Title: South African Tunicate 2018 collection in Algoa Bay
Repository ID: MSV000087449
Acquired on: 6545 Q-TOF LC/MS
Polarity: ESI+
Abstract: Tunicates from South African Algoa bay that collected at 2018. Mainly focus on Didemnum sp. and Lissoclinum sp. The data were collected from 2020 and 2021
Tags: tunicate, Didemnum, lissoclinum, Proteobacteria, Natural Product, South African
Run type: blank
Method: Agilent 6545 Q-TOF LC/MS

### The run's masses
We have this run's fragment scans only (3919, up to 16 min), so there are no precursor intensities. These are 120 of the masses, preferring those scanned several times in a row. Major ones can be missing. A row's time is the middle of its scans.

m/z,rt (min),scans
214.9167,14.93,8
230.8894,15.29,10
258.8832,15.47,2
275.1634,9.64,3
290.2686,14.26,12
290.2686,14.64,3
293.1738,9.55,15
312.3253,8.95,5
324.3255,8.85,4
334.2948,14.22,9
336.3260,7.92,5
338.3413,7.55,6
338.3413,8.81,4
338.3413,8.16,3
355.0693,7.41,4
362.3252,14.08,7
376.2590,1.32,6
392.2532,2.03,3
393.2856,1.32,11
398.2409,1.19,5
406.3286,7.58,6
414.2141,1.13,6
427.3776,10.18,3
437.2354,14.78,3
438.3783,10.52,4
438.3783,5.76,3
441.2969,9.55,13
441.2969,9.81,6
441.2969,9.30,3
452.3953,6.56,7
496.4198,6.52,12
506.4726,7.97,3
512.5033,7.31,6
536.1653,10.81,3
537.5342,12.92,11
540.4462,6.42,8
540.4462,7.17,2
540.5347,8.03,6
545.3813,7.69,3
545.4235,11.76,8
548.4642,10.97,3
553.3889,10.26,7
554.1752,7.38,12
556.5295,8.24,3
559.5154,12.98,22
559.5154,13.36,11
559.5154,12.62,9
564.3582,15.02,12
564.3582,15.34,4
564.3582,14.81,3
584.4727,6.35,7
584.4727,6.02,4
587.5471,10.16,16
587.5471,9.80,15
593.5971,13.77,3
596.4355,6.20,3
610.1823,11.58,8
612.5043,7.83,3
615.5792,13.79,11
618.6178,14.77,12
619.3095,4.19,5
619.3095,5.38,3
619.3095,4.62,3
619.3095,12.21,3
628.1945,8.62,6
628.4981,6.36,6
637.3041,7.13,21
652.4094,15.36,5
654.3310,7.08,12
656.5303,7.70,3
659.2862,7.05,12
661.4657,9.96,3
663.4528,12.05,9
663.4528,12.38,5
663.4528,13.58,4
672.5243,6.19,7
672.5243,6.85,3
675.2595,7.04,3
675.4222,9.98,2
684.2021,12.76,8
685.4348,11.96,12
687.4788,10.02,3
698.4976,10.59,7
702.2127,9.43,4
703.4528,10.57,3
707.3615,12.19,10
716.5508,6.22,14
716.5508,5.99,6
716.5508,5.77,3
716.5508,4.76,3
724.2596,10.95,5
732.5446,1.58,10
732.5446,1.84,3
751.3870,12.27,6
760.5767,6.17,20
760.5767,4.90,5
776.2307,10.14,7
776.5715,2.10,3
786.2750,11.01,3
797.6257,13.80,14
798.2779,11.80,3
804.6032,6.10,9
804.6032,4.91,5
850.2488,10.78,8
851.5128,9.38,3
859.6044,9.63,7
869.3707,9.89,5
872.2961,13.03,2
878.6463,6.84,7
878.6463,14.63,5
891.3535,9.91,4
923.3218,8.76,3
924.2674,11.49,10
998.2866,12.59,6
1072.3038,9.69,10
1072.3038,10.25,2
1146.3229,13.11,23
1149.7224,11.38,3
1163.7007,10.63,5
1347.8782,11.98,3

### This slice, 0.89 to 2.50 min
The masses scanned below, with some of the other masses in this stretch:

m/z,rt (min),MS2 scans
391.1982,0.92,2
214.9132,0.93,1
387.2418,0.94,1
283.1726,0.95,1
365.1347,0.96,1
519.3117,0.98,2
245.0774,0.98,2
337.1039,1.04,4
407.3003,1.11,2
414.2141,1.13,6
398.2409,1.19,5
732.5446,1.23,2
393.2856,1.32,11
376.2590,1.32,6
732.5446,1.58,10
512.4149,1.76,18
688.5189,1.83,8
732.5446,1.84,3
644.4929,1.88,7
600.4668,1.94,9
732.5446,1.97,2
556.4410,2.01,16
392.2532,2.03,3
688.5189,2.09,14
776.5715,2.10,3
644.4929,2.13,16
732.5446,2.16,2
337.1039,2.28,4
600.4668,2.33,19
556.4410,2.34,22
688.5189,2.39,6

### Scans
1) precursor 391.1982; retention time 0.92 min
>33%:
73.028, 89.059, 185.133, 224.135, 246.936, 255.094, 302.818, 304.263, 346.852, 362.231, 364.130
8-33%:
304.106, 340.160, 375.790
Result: Small ions: 89.059 C4H9O2+, 73.028 C3H5O2+. No formula scored well. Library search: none.

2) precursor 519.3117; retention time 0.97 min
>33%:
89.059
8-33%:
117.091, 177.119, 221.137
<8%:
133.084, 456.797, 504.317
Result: Small ions: 117.091 C6H13O2+, 89.059 C4H9O2+. No formula scored well. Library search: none.

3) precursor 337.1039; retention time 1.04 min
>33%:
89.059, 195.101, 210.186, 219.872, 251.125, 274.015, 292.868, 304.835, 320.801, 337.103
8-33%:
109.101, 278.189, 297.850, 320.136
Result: Small ions: 109.101 C8H13+, 89.059 C4H9O2+. No formula scored well. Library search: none.

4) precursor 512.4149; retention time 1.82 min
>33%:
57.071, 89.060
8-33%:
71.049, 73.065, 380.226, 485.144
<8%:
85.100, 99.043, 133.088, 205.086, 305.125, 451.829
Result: Likely formula C26H54O8 ([M+NH4]+, ion C26H58NO8+). Likely class: Organooxygen compounds.
Annotated peaks:
- 99.043 C5H7O2+
- 89.060 C4H9O2+
- 85.100 C6H13+
- 73.065 C4H9O+
- 71.049 C4H7O+
Structure candidates for C26H54O8 [M+NH4]+, most likely first:
- 0.53 Dodecylheptaglycol, CCCCCCCCCCCCOCCOCCOCCOCCOCCOCCOCCO
- 0.47 not listed

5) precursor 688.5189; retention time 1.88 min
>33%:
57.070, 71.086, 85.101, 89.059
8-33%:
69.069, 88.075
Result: Composition C34H74NO12+; not identified further. Likely class: Organooxygen compounds.
Annotated peaks:
- 89.059 C4H9O2+
- 85.101 C6H13+
- 71.086 C5H11+
- 57.070 C4H9+

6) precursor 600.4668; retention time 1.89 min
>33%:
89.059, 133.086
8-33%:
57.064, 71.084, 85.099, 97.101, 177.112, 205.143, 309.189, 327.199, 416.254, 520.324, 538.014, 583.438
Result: Tentative: Polidocanol (C30H62O10, [M+NH4]+), CCCCCCCCCCCCOCCOCCOCCOCCOCCOCCOCCOCCOCCO, or a close isomer. Chain isomers are possible. Belongs to Organooxygen compounds.
Annotated peaks:
- 583.438 C30H63O10+ (loss of NH3)
- 177.112 C8H17O4+
- 133.086 C6H13O3+
- 89.059 C4H9O2+

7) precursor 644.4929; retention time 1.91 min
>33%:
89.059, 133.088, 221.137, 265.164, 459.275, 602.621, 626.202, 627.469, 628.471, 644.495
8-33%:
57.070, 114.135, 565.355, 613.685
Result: Best ion formula, uncertain: C32H70NO11+.

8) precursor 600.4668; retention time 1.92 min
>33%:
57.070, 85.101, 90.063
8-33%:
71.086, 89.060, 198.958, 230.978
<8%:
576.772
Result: [M+NH4]+ of C30H62O10: Polidocanol, CCCCCCCCCCCCOCCOCCOCCOCCOCCOCCOCCOCCOCCO, or an isomer much like it. Likely class: Organooxygen compounds.
Annotated peaks:
- 89.060 C4H9O2+
- 85.101 C6H13+
- 71.086 C5H11+
- 57.070 C4H9+
Structure candidates for C30H62O10 [M+NH4]+, most likely first:
- 0.27 Polidocanol, CCCCCCCCCCCCOCCOCCOCCOCCOCCOCCOCCOCCOCCO
- 0.11 CCCCCCCCCCOCCOCCOCCOCCOCCOCCOCCOCCOCCOCC
- 0.06 CCCCCCOCCOCCOCCOCCOCCOCCOCCOCCOCCOCCCCCC
- 0.06 CCCCCCCCOCCOCCOCCOCCOCCOCCOCCOCCOCCOCCCC
- 0.50 not listed

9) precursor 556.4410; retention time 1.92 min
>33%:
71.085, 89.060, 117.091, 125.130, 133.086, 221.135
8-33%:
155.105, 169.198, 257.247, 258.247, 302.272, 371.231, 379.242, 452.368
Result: Likely formula C28H58O9 ([M+NH4]+, ion C28H62NO9+). Likely class: Organooxygen compounds.
Annotated peaks:
- 257.247 C16H33O2+
- 133.086 C6H13O3+
- 117.091 C6H13O2+
- 89.060 C4H9O2+
- 71.085 C5H11+
Structure candidates for C28H58O9 [M+NH4]+, most likely first:
- 0.50 Octaethylene glycol monododecyl ether, CCCCCCCCCCCCOCCOCCOCCOCCOCCOCCOCCOCCO
- 0.07 CCCCCCCOCCOCCOCCOCCOCCOCCOCCOCCOCCCCC
- 0.04 CCCCCCOCCOCCOCCOCCOCCOCCOCCOCCOCCCCCC
- 0.39 not listed

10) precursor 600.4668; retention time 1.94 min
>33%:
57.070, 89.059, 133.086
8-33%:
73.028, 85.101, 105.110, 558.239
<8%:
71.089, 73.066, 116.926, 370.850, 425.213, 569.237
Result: Level 3: C30H62O10 | [M+NH4]+ | Polidocanol or isomer | CCCCCCCCCCCCOCCOCCOCCOCCOCCOCCOCCOCCOCCO Chain isomers are possible. (Organic oxygen compounds > Organooxygen compounds).
Annotated peaks:
- 133.086 C6H13O3+
- 89.059 C4H9O2+
- 85.101 C6H13+
- 57.070 C4H9+

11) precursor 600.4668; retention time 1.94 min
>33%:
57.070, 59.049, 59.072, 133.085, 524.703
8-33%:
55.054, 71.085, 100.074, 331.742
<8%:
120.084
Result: Composition C30H66NO10+; not identified further. Likely class: Organooxygen compounds.
Annotated peaks:
- 71.085 C5H11+
- 59.049 C3H7O+
- 57.070 C4H9+
- 55.054 C4H7+

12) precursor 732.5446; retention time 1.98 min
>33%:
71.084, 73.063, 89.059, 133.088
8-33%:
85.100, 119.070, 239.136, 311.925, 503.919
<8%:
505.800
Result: Composition C36H78NO13+; not identified further. Likely class: Organooxygen compounds.
Annotated peaks:
- 119.070 C5H11O3+
- 89.059 C4H9O2+
- 85.100 C6H13+

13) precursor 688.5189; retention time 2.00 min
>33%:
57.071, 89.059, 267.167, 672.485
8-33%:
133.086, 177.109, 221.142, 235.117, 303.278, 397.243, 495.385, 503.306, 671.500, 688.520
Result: Composition C34H74NO12+; not identified further. Likely class: Organooxygen compounds.
Annotated peaks:
- 688.520 C34H74NO12+ precursor
- 503.306 C22H47O12+
- 235.117 C10H19O6+
- 221.142 C13H19NO2+•
- 133.086 C6H13O3+
- 89.059 C4H9O2+

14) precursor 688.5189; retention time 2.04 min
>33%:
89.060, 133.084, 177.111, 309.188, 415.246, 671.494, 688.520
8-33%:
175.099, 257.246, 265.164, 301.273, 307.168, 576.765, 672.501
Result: Likely formula C34H70O12 ([M+NH4]+, ion C34H74NO12+). Likely class: Organooxygen compounds.
Annotated peaks:
- 688.520 C34H74NO12+ precursor
- 671.494 C34H71O12+ (loss of NH3)
- 307.168 C21H23O2+
- 301.273 C18H37O3+
- 265.164 C12H25O6+
- 177.111 C8H17O4+
- 175.099 C11H13NO+•
- 89.060 C4H9O2+
Structure candidates for C34H70O12 [M+NH4]+, most likely first:
- 0.46 CCCCCCCCCCCCOCCOCCOCCOCCOCCOCCOCCOCCOCCOCCOCCO
- 0.15 CCCCCCCOCCOCCOCCOCCOCCOCCOCCOCCOCCOCCOCCOCCCCC
- 0.06 CCCCCCCCCOCCOCCOCCOCCOCCOCCOCCOCCOCCOCCOCCOCCC
- 0.05 CCCCCCOCCOCCOCCOCCOCCOCCOCCOCCOCCOCCOCCOCCCCCC
- 0.28 not listed

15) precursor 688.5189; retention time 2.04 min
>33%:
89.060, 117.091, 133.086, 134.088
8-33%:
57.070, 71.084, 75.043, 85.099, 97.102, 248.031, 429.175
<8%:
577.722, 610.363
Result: Likely formula C34H70O12 ([M+NH4]+, ion C34H74NO12+). Likely class: Organooxygen compounds.
Annotated peaks:
- 133.086 C6H13O3+
- 117.091 C6H13O2+
- 97.102 C7H13+
- 89.060 C4H9O2+
- 75.043 C3H7O2+
- 57.070 C4H9+
Structure candidates for C34H70O12 [M+NH4]+, most likely first:
- 0.46 CCCCCCCCCCCCOCCOCCOCCOCCOCCOCCOCCOCCOCCOCCOCCO
- 0.11 CCCCCCOCCOCCOCCOCCOCCOCCOCCOCCOCCOCCOCCOCCCCCC
- 0.05 CCCCCCCCOCCOCCOCCOCCOCCOCCOCCOCCOCCOCCOCCOCCCC
- 0.05 CCCCCCCOCCOCCOCCOCCOCCOCCOCCOCCOCCOCCOCCOCCCCC
- 0.33 not listed

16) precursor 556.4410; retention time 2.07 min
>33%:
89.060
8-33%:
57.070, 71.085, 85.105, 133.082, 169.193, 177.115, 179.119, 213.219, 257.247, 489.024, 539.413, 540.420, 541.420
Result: Composition C28H62NO9+; not identified further. Likely class: Organooxygen compounds.
Annotated peaks:
- 539.413 C28H59O9+ (loss of NH3)
- 257.247 C16H33O2+
- 177.115 C11H15NO+•
- 89.060 C4H9O2+
- 71.085 C5H11+
- 57.070 C4H9+

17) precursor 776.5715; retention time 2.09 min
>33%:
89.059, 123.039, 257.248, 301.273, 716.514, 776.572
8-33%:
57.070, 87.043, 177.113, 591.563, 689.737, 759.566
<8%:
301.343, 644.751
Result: Best ion formula, uncertain: C38H82NO14+. Likely class: Organooxygen compounds. A better scan would help confirm this.
Annotated peaks:
- 776.572 C38H82NO14+ precursor
- 716.514 C35H74NO13+ (loss of C3H8O)
- 301.273 C18H37O3+
- 257.248 C16H33O2+
- 89.059 C4H9O2+
- 57.070 C4H9+

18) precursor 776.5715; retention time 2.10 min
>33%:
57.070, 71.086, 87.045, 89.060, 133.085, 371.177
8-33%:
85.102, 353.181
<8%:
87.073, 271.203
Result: Composition C38H82NO14+; not identified further. Likely class: Organooxygen compounds.
Annotated peaks:
- 353.181 C15H29O9+
- 89.060 C4H9O2+
- 87.045 C4H7O2+
- 85.102 C6H13+
- 71.086 C5H11+
- 57.070 C4H9+

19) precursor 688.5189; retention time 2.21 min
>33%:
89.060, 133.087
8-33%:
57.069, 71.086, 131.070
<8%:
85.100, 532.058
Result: Likely formula C34H70O12 ([M+NH4]+, ion C34H74NO12+). Likely class: Organooxygen compounds.
Annotated peaks:
- 133.087 C6H13O3+
- 131.070 C6H11O3+
- 89.060 C4H9O2+
- 85.100 C6H13+
- 71.086 C5H11+

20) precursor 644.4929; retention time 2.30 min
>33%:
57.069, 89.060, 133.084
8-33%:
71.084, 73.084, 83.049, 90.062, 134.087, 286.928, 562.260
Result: Composition C32H70NO11+; not identified further. A better scan would help confirm this.

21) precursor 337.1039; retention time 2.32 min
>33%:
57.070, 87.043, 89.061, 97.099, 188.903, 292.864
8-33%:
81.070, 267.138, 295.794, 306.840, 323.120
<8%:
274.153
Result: Small ions: 87.043 C4H7O2+, 81.070 C6H9+, 57.070 C4H9+. No formula scored well. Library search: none.

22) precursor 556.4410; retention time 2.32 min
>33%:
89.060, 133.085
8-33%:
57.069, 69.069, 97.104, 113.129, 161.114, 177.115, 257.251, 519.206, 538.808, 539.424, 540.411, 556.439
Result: [M+NH4]+ of C28H58O9; probably Octaethylene glycol monododecyl ether, CCCCCCCCCCCCOCCOCCOCCOCCOCCOCCOCCOCCO or a near isomer. Likely class: Organooxygen compounds.
Annotated peaks:
- 556.439 C28H62NO9+ precursor
- 540.411 C27H58NO9+ (loss of CH4)
- 177.115 C11H15NO+•
- 133.085 C6H13O3+
- 89.060 C4H9O2+
- 69.069 C5H9+
- 57.069 C4H9+

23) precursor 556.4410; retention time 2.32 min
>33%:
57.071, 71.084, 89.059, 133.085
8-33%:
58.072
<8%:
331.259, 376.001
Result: Composition C28H62NO9+; not identified further. A better scan would help confirm this.

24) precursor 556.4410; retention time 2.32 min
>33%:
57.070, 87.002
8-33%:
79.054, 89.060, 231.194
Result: Best ion formula, uncertain: C28H62NO9+. Likely class: Organooxygen compounds.
Annotated peaks:
- 231.194 C13H27O3+
- 89.060 C4H9O2+
- 79.054 C6H7+
- 57.070 C4H9+
Structure candidates for C28H58O9 [M+NH4]+, most likely first:
- 0.30 Octaethylene glycol monododecyl ether, CCCCCCCCCCCCOCCOCCOCCOCCOCCOCCOCCOCCO
- 0.05 CCCCCCOCCOCCOCCOCCOCCOCCOCCOCCOCCCCCC
- 0.65 not listed

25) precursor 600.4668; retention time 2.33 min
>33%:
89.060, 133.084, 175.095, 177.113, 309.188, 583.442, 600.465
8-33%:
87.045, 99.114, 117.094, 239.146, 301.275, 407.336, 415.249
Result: Tentatively Polidocanol, CCCCCCCCCCCCOCCOCCOCCOCCOCCOCCOCCOCCOCCO or a related isomer (C30H62O10, [M+NH4]+). Likely class: Organooxygen compounds.
Annotated peaks:
- 600.465 C30H66NO10+ precursor
- 583.442 C30H63O10+ (loss of NH3)
- 407.336 C22H47O6+
- 301.275 C18H37O3+
- 175.095 C8H15O4+
- 89.060 C4H9O2+
- 87.045 C4H7O2+

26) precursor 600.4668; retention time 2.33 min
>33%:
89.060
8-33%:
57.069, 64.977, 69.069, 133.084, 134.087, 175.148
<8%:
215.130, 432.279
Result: Tentatively Polidocanol, CCCCCCCCCCCCOCCOCCOCCOCCOCCOCCOCCOCCOCCO or a related isomer (C30H62O10, [M+NH4]+). Likely class: Organooxygen compounds.
Annotated peaks:
- 175.148 C13H19+
- 89.060 C4H9O2+
- 69.069 C5H9+
- 57.069 C4H9+

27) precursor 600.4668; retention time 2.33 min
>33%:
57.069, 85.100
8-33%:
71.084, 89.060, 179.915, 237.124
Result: Tentatively Polidocanol, CCCCCCCCCCCCOCCOCCOCCOCCOCCOCCOCCOCCOCCO or a related isomer (C30H62O10, [M+NH4]+). A better scan would help confirm this.
Annotated peaks:
- 89.060 C4H9O2+
- 57.069 C4H9+

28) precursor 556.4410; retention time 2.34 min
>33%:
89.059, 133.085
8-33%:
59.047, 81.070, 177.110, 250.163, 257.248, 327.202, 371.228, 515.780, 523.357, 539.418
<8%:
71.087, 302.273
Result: Tentatively Octaethylene glycol monododecyl ether, CCCCCCCCCCCCOCCOCCOCCOCCOCCOCCOCCOCCO or a related isomer (C28H58O9, [M+NH4]+). Likely class: Organooxygen compounds. A better scan would help confirm this.
Annotated peaks:
- 371.228 C16H35O9+
- 327.202 C14H31O8+
- 257.248 C16H33O2+
- 133.085 C6H13O3+
- 89.059 C4H9O2+
- 81.070 C6H9+
Structure candidates for C28H58O9 [M+NH4]+, most likely first:
- 0.35 Octaethylene glycol monododecyl ether, CCCCCCCCCCCCOCCOCCOCCOCCOCCOCCOCCOCCO
- 0.06 CCCCCCCOCCOCCOCCOCCOCCOCCOCCOCCOCCCCC
- 0.04 CCCCCCOCCOCCOCCOCCOCCOCCOCCOCCOCCCCCC
- 0.55 not listed

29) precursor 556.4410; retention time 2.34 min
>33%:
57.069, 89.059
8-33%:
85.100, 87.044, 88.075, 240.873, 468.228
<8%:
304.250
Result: Tentatively Octaethylene glycol monododecyl ether, CCCCCCCCCCCCOCCOCCOCCOCCOCCOCCOCCOCCO or a related isomer (C28H58O9, [M+NH4]+).
Annotated peaks:
- 89.059 C4H9O2+
- 87.044 C4H7O2+
- 57.069 C4H9+
Structure candidates for C28H58O9 [M+NH4]+, most likely first:
- 0.34 Octaethylene glycol monododecyl ether, CCCCCCCCCCCCOCCOCCOCCOCCOCCOCCOCCOCCO
- 0.66 not listed

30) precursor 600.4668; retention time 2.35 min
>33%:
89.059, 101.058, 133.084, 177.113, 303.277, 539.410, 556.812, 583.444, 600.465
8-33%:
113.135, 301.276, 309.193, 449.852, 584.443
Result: Composition C30H66NO10+; not identified further.

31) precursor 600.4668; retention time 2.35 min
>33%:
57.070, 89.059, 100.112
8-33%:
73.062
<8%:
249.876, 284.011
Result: Composition C30H66NO10+; not identified further. Likely class: Organooxygen compounds.
Annotated peaks:
- 89.059 C4H9O2+
- 57.070 C4H9+

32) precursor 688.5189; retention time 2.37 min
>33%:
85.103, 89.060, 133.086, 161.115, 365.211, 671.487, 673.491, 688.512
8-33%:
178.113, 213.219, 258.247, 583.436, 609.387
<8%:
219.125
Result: Composition C34H74NO12+; not identified further. A better scan would help confirm this.

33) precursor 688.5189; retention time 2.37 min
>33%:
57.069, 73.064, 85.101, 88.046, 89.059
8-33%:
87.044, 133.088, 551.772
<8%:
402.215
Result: Composition C34H74NO12+; not identified further. Likely class: Organooxygen compounds.
Annotated peaks:
- 89.059 C4H9O2+
- 87.044 C4H7O2+
- 85.101 C6H13+
- 57.069 C4H9+

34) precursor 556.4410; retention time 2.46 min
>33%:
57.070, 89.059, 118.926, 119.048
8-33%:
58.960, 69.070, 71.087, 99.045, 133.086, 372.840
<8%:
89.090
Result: Likely formula C28H58O9 ([M+NH4]+, ion C28H62NO9+). Likely class: Organooxygen compounds.
Annotated peaks:
- 133.086 C6H13O3+
- 119.048 C8H7O+
- 99.045 C5H7O2+
- 89.059 C4H9O2+
- 69.070 C5H9+
- 57.070 C4H9+
Structure candidates for C28H58O9 [M+NH4]+, most likely first:
- 0.49 Octaethylene glycol monododecyl ether, CCCCCCCCCCCCOCCOCCOCCOCCOCCOCCOCCOCCO
- 0.08 CCCCCCCCOCCOCCOCCOCCOCCOCCOCCOCCOCCCC
- 0.07 CCCCCCOCCOCCOCCOCCOCCOCCOCCOCCOCCCCCC
- 0.36 not listed

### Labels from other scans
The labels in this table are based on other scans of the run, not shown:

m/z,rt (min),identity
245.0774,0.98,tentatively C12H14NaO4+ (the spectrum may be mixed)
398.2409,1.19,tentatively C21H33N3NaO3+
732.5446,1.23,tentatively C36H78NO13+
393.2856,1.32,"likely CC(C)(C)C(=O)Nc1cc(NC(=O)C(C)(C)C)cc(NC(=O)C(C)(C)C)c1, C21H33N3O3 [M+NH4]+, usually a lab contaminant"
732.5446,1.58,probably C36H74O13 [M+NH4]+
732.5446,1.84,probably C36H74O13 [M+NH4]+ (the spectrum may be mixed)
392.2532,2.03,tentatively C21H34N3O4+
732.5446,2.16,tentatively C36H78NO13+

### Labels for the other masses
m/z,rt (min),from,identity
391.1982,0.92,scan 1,unknown
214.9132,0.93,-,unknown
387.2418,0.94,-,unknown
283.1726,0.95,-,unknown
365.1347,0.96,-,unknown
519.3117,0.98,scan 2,unknown
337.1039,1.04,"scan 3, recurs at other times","unknown (perhaps background, or a peak's tail)"
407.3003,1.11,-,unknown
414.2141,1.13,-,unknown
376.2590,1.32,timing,"probably [M+H]+ of the molecule that gives 393.2856 (C21H33N3O3), usually a lab contaminant"
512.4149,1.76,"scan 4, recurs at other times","probably C26H54O8 [M+NH4]+ (perhaps background, or a peak's tail)"
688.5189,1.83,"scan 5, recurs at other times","C34H74NO12+ (perhaps background, or a peak's tail)"
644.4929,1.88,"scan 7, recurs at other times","tentatively C32H70NO11+ (perhaps background, or a peak's tail)"
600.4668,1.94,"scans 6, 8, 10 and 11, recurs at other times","Polidocanol or an isomer, C30H62O10 [M+NH4]+, usually a lab contaminant (perhaps background, or a peak's tail)"
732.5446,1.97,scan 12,C36H78NO13+
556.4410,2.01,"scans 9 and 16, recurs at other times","probably C28H58O9 [M+NH4]+ (perhaps background, or a peak's tail)"
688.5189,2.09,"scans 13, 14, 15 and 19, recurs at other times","probably C34H70O12 [M+NH4]+ (perhaps background, or a peak's tail)"
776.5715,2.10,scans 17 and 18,tentatively C38H82NO14+
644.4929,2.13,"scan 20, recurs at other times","probably C32H70NO11+ (perhaps background, or a peak's tail)"
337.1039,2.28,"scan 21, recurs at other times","unknown (perhaps background, or a peak's tail)"
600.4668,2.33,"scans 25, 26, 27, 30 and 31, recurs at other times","tentatively Polidocanol or an isomer, C30H62O10 [M+NH4]+, usually a lab contaminant (perhaps background, or a peak's tail)"
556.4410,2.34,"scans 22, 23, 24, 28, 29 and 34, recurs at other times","likely Octaethylene glycol monododecyl ether or an isomer, C28H58O9 [M+NH4]+, usually a lab contaminant (perhaps background, or a peak's tail)"
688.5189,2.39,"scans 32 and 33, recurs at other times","probably C34H74NO12+ (perhaps background, or a peak's tail)"

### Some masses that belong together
- At 1.32 min, 2 masses probably come from one molecule, likely CC(C)(C)C(=O)Nc1cc(NC(=O)C(C)(C)C)cc(NC(=O)C(C)(C)C)c1 (C21H33N3O3), usually a lab contaminant: 393.2856 [M+NH4]+ and 376.2590 [M+H]+.